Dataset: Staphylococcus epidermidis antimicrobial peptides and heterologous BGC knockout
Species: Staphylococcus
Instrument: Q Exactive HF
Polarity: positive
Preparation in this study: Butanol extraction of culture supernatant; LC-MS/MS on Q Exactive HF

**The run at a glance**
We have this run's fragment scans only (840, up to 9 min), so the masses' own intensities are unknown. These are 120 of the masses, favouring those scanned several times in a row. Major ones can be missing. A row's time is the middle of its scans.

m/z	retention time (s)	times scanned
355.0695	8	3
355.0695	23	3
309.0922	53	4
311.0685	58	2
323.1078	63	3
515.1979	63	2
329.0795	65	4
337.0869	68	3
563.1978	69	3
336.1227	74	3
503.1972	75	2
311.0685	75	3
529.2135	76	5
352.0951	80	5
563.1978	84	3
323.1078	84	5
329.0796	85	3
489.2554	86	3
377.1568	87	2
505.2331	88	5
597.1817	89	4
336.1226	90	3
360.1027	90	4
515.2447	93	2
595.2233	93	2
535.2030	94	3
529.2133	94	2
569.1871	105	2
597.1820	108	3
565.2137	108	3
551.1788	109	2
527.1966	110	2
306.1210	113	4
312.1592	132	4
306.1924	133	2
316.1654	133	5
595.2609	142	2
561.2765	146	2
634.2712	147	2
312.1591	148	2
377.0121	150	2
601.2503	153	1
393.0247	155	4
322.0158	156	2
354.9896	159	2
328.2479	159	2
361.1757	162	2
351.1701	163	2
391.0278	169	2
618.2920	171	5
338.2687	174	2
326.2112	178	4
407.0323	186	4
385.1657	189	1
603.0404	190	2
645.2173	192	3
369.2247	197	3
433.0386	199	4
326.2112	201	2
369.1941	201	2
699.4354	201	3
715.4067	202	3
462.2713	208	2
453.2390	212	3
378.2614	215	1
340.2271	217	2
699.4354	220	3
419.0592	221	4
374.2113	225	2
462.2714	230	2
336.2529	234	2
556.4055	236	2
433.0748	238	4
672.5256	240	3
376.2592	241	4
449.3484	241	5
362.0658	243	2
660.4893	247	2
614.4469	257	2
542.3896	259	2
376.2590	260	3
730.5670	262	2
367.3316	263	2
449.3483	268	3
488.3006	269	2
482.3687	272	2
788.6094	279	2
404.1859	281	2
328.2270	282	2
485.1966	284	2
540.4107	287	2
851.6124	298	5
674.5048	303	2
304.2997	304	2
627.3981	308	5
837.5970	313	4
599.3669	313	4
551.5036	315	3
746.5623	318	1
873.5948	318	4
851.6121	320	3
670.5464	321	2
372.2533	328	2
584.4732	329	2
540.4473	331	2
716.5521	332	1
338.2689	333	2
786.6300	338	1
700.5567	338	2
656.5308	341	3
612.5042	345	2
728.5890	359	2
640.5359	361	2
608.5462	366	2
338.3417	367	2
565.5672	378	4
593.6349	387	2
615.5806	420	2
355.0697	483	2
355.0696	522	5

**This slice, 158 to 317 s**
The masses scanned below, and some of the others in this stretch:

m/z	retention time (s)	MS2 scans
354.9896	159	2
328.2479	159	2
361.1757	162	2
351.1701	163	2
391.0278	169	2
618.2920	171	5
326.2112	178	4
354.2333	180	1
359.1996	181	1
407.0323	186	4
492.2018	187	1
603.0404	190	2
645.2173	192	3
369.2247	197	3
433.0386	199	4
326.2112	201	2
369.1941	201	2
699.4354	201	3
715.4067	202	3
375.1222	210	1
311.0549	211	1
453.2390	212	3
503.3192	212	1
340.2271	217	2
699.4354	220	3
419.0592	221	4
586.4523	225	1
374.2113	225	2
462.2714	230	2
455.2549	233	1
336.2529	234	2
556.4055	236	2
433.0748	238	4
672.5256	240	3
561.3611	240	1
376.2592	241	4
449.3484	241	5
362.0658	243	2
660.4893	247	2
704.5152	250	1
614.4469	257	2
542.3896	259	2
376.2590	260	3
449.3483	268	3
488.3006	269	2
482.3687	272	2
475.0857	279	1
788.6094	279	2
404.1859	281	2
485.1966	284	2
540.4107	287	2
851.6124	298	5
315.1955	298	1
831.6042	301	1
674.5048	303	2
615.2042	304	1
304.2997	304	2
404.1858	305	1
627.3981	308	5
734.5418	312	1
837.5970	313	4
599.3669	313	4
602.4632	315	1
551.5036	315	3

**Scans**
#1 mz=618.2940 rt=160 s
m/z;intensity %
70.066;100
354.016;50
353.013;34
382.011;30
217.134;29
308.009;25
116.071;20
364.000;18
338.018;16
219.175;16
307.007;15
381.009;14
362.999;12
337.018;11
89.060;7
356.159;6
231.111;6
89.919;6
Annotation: Ion formula C33H40N5O7+; adduct and structure open. This scan alone may not settle the call.

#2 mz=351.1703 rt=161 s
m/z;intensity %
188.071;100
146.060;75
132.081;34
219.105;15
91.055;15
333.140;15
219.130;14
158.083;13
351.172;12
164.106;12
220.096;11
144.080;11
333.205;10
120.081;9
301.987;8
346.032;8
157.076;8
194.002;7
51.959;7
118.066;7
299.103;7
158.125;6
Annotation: Tentative formulas, best first: C21H23N2O3+ 0.68. The first would be C21H22N2O3 as [M+H]+. Assuming C21H23N2O3+: assigned product ions: 188.071 C11H10NO2+, 164.106 C10H14NO+, 157.076 C10H9N2+, 146.060 C9H8NO+, 132.081 C9H10N+, 120.081 C8H10N+, 118.066 C8H8N+, 91.055 C7H7+. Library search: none.

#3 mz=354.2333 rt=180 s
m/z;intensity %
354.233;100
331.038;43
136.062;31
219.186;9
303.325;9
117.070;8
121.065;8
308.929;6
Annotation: By mass alone: 136.062 C5H6N5+, 121.065 C8H9O+. No formula scored well. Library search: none.

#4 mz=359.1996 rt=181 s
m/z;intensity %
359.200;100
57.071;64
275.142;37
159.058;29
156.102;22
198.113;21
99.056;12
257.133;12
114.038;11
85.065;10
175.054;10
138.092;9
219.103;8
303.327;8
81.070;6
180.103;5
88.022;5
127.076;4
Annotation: By mass alone: 156.102 C8H14NO2+, 138.092 C8H12NO+, 127.076 C7H11O2+, 99.056 C4H7N2O+, 85.065 C5H9O+, 81.070 C6H9+. No formula scored well. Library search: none.

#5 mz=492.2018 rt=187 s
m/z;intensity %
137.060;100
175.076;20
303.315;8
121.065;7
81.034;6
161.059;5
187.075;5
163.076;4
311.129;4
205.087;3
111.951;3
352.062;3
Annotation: Ion formula probably C28H30NO7+.
Peak formulas, by exact mass: 81.034 = C5H5O+; 121.065 = C8H9O+; 137.060 = C8H9O2+; 161.059 = C10H9O2+; 163.076 = C10H11O2+; 175.076 = C11H11O2+

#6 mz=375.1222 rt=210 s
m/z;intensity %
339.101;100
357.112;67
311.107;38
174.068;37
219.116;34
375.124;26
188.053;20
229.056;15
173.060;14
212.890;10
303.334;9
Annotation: Precursor loses H2O to 357.112, 2 H2O to 339.101, CH2O2 + H2O to 311.107. Tentative formulas, best first: C15H23N2O7S+ 0.28. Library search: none.

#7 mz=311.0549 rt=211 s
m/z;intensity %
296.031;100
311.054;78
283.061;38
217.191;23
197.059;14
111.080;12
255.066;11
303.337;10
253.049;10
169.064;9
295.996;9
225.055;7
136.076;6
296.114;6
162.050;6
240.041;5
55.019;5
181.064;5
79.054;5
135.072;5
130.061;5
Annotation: Ion formula probably C17H11O6+. This scan alone may not settle the call.

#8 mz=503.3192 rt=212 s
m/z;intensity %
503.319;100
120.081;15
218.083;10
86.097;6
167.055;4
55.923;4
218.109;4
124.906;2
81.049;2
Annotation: By mass alone: 120.081 C8H10N+, 86.097 C5H12N+. No formula scored well. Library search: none.

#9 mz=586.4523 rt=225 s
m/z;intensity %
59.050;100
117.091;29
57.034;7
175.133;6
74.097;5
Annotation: Ion C29H64NO10+, likely [M+NH4]+ of C29H60O10; structure open. Likely class: Organooxygen compounds.
Possible structures for C29H60O10 [M+NH4]+ (probability): CCOC(C)COC(C)COC(C)COC(C)COC(C)COC(C)COC(C)COC(C)COC(C)CO, p=0.24; CCOCC(C)OCC(C)OCC(C)OCC(C)OCC(C)OCC(C)OCC(C)OCC(C)OCC(C)O, p=0.07; other, p=0.69
Peak formulas, by exact mass: 57.034 = C3H5O+; 59.050 = C3H7O+; 117.091 = C6H13O2+; 175.133 = C9H19O3+

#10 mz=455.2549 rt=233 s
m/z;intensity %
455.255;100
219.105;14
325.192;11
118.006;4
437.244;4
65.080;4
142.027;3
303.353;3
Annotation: Tentative formulas, best first: C26H35N2O5+ 0.27. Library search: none.

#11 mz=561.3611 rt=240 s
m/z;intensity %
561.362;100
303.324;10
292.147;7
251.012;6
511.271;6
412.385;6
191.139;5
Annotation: Ion formula C27H54NaO10+; adduct and structure open. This ion alone may not settle the call.

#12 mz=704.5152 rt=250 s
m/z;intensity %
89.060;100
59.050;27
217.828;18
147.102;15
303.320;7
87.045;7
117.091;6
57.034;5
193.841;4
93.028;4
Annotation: Ion C34H74NO13+, likely [M+NH4]+ of C34H70O13; structure open. Likely class: Organooxygen compounds.
Peak formulas, by exact mass: 57.034 = C3H5O+; 59.050 = C3H7O+; 87.045 = C4H7O2+; 89.060 = C4H9O2+; 117.091 = C6H13O2+; 147.102 = C7H15O3+

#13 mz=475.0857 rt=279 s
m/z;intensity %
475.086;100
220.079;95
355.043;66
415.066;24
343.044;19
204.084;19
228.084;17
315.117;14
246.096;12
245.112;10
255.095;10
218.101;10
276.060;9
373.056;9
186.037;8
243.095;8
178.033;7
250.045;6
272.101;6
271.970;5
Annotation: Precursor loses C2H4O2 to 415.066, C5H8O4 to 343.044. No formula scored well. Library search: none.

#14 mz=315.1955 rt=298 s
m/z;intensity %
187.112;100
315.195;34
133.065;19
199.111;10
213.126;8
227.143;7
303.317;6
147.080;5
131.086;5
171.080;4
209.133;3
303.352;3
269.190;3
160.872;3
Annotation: Tentatively CC(C)c1ccc2c(c1)C(=O)CC1C(C)(C(=O)O)CCCC21C (C20H26O3, [M+H]+). Likely class: Prenol lipids.
Possible structures for C20H26O3 [M+H]+ (probability): CC(C)c1ccc2c(c1)C(=O)CC1C(C)(C(=O)O)CCCC21C, p=0.66; CC(C)c1ccc2c(c1)C(=O)CC1C(C)(C)CCCC21C(=O)O, p=0.06; CC(C)c1ccc2c(c1)C(=O)CC1C(C)(OC=O)CCCC21C, p=0.05; CC(C)c1ccc2c(c1)CC(=O)C1C(C)(C(=O)O)CCCC21C, p=0.04; CC(C)c1ccc2c(c1)C(=O)CC1(C)C(C(=O)O)CCCC21C, p=0.04; other, p=0.15
Peak formulas, by exact mass: 131.086 = C10H11+ (loss of C10H16O3); 133.065 = C9H9O+ (loss of C11H18O2); 147.080 = C10H11O+ (loss of C10H16O2); 187.112 = C13H15O+ (loss of C7H12O2); 199.111 = C14H15O+ (loss of C6H12O2); 315.195 = C20H27O3+ (precursor)

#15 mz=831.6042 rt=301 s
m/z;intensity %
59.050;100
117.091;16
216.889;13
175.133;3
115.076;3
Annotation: Likely CC(O)COC(C)COC(C)COC(C)COC(C)COC(C)COC(C)COC(C)COC(C)COC(C)COC(C)COC(C)COC(C)COC(C)CO (C42H86O15, [M+H]+). Likely class: Organooxygen compounds.
Possible structures for C42H86O15 [M+H]+ (probability): CC(O)COC(C)COC(C)COC(C)COC(C)COC(C)COC(C)COC(C)COC(C)COC(C)COC(C)COC(C)COC(C)COC(C)CO, p=0.78; other, p=0.22
Peak formulas, by exact mass: 59.050 = C3H7O+; 117.091 = C6H13O2+

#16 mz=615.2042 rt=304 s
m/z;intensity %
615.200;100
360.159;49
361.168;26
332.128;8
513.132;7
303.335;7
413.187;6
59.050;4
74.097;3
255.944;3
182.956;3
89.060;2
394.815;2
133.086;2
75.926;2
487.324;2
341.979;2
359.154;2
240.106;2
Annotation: By mass alone: 89.060 C4H9O2+, 74.097 C4H12N+. No formula scored well. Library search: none.

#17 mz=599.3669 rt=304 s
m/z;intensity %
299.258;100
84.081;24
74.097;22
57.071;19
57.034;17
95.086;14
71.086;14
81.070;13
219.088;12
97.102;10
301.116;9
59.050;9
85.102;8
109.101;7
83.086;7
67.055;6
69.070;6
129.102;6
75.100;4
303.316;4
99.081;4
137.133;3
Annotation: By mass alone: 129.102 C6H13N2O+, 109.101 C8H13+, 97.102 C7H13+, 85.102 C6H13+, 84.081 C5H10N+, 83.086 C6H11+, 81.070 C6H9+, 74.097 C4H12N+, 71.086 C5H11+, 69.070 C5H9+, 67.055 C5H7+, 57.034 C3H5O+. No formula scored well. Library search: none.

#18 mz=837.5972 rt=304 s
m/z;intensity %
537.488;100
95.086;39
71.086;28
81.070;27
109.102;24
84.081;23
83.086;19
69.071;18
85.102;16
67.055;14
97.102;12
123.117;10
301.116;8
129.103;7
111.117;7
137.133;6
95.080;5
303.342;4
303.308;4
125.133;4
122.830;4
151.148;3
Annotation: Ion C43H86N2O11P+, likely [M+H]+ of C43H85N2O11P; structure open. Likely class: Glycerophospholipids.
Possible structures for C43H85N2O11P [M+H]+ (probability): CCCCCCCCCCCCCCCC(=O)OC(COC(=O)CCCCCCCCCCCCCC)COP(=O)(O)OCC(O)COC(=O)C(N)CCCCN, p=0.17; CCCCCCCCCCCCCCCC(=O)OCC(COP(=O)(O)OCC(O)COC(=O)C(N)CCCCN)OC(=O)CCCCCCCCCCCCCC (in silico), p=0.06; other, p=0.77
Peak formulas, by exact mass: 67.055 = C5H7+; 69.071 = C5H9+; 71.086 = C5H11+; 81.070 = C6H9+; 83.086 = C6H11+; 84.081 = C5H10N+; 85.102 = C6H13+; 95.086 = C7H11+; 97.102 = C7H13+; 109.102 = C8H13+; 111.117 = C8H15+; 123.117 = C9H15+; 129.103 = C6H13N2O+; 137.133 = C10H17+; 301.116 = C9H22N2O7P+; 537.488 = C34H65O4+

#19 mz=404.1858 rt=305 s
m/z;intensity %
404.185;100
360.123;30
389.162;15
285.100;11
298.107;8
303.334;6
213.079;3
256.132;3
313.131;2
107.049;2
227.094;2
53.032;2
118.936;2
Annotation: Ion formula probably C25H26NO4+.

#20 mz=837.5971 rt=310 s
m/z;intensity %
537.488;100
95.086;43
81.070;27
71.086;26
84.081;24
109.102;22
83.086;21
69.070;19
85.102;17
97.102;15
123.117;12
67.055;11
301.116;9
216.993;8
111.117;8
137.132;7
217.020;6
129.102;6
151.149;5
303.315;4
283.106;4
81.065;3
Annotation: Ion C43H86N2O11P+, likely [M+H]+ of C43H85N2O11P; structure open. Likely class: Glycerophospholipids.
Possible structures for C43H85N2O11P [M+H]+ (probability): CCCCCCCCCCCCCCCC(=O)OC(COC(=O)CCCCCCCCCCCCCC)COP(=O)(O)OCC(O)COC(=O)C(N)CCCCN, p=0.17; CCCCCCCCCCCCCCCC(=O)OCC(COP(=O)(O)OCC(O)COC(=O)C(N)CCCCN)OC(=O)CCCCCCCCCCCCCC (in silico), p=0.06; other, p=0.77
Peak formulas, by exact mass: 67.055 = C5H7+; 69.070 = C5H9+; 71.086 = C5H11+; 81.070 = C6H9+; 83.086 = C6H11+; 84.081 = C5H10N+; 85.102 = C6H13+; 95.086 = C7H11+; 97.102 = C7H13+; 109.102 = C8H13+; 111.117 = C8H15+; 123.117 = C9H15+; 129.102 = C6H13N2O+; 137.132 = C10H17+; 151.149 = C11H19+; 537.488 = C34H65O4+

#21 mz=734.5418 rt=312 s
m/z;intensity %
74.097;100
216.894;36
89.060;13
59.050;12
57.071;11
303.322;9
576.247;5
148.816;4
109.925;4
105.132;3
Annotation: By mass alone: 89.060 C4H9O2+, 74.097 C4H12N+. No formula scored well. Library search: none.

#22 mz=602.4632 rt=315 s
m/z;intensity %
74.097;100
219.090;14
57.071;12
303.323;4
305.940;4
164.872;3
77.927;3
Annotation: By mass alone: 74.097 C4H12N+. Tentative formulas, best first: C33H64NO8+ 0.21. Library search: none.

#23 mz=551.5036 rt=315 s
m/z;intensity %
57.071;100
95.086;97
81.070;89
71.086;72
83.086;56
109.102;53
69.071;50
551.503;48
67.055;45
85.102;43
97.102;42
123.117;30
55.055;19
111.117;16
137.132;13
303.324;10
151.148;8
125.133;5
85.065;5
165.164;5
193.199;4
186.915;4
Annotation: Ion formula probably C35H67O4+.
Peak formulas, by exact mass: 55.055 = C4H7+; 57.071 = C4H9+; 67.055 = C5H7+; 69.071 = C5H9+; 71.086 = C5H11+; 81.070 = C6H9+; 83.086 = C6H11+; 85.065 = C5H9O+; 85.102 = C6H13+; 95.086 = C7H11+; 97.102 = C7H13+; 109.102 = C8H13+; 111.117 = C8H15+; 123.117 = C9H15+; 125.133 = C9H17+; 137.132 = C10H17+; 151.148 = C11H19+; 165.164 = C12H21+; 551.503 = C35H67O4+ (precursor)

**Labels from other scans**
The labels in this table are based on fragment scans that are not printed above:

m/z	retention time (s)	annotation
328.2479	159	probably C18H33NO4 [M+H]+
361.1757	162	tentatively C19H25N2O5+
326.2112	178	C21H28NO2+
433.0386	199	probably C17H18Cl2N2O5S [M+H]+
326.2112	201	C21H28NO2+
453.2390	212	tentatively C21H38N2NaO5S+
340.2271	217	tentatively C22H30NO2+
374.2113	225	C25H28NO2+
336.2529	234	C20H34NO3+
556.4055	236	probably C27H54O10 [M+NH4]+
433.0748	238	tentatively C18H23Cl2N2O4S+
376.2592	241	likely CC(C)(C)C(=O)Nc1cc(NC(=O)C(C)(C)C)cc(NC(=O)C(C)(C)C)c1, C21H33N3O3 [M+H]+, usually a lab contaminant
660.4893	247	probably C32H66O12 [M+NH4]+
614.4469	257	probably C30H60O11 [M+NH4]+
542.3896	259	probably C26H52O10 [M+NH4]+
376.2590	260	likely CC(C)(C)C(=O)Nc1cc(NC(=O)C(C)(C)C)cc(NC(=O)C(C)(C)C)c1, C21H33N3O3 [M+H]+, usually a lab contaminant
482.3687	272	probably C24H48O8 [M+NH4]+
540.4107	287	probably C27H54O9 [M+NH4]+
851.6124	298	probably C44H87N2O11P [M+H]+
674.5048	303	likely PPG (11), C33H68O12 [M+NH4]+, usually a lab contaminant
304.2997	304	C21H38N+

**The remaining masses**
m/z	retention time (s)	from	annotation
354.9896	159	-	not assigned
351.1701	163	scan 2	not assigned
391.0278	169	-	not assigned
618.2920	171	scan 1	probably C33H40N5O7+
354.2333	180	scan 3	not assigned
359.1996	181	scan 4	not assigned
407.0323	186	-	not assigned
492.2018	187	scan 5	tentatively C28H30NO7+
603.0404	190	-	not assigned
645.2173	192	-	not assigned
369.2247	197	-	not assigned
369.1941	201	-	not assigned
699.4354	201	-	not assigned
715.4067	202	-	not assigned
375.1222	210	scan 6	not assigned
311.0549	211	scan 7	tentatively C17H11O6+
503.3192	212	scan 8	not assigned
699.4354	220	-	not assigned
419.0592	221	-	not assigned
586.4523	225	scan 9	probably C29H60O10 [M+NH4]+
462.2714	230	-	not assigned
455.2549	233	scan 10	not assigned
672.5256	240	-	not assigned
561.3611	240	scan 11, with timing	probably [M+Na]+ of the molecule that gives 556.4055 (C27H54O10)
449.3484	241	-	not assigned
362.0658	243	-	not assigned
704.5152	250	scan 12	probably C34H70O13 [M+NH4]+
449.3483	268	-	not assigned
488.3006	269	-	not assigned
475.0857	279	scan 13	not assigned
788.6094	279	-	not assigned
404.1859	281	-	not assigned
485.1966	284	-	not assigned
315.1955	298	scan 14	tentatively CC(C)c1ccc2c(c1)C(=O)CC1C(C)(C(=O)O)CCCC21C, C20H26O3 [M+H]+
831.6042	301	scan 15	likely CC(O)COC(C)COC(C)COC(C)COC(C)COC(C)COC(C)COC(C)COC(C)COC(C)COC(C)COC(C)COC(C)COC(C)CO, C42H86O15 [M+H]+, usually a lab contaminant
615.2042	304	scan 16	not assigned
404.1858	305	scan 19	tentatively C25H26NO4+
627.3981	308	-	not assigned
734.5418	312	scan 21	not assigned
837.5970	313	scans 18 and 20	probably C43H85N2O11P [M+H]+
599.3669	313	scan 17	not assigned
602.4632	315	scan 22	not assigned
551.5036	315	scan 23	tentatively C35H67O4+

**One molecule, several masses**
- At 236 s, 2 masses probably come from one molecule, C27H54O10: 556.4055 [M+NH4]+ and 561.3611 [M+Na]+.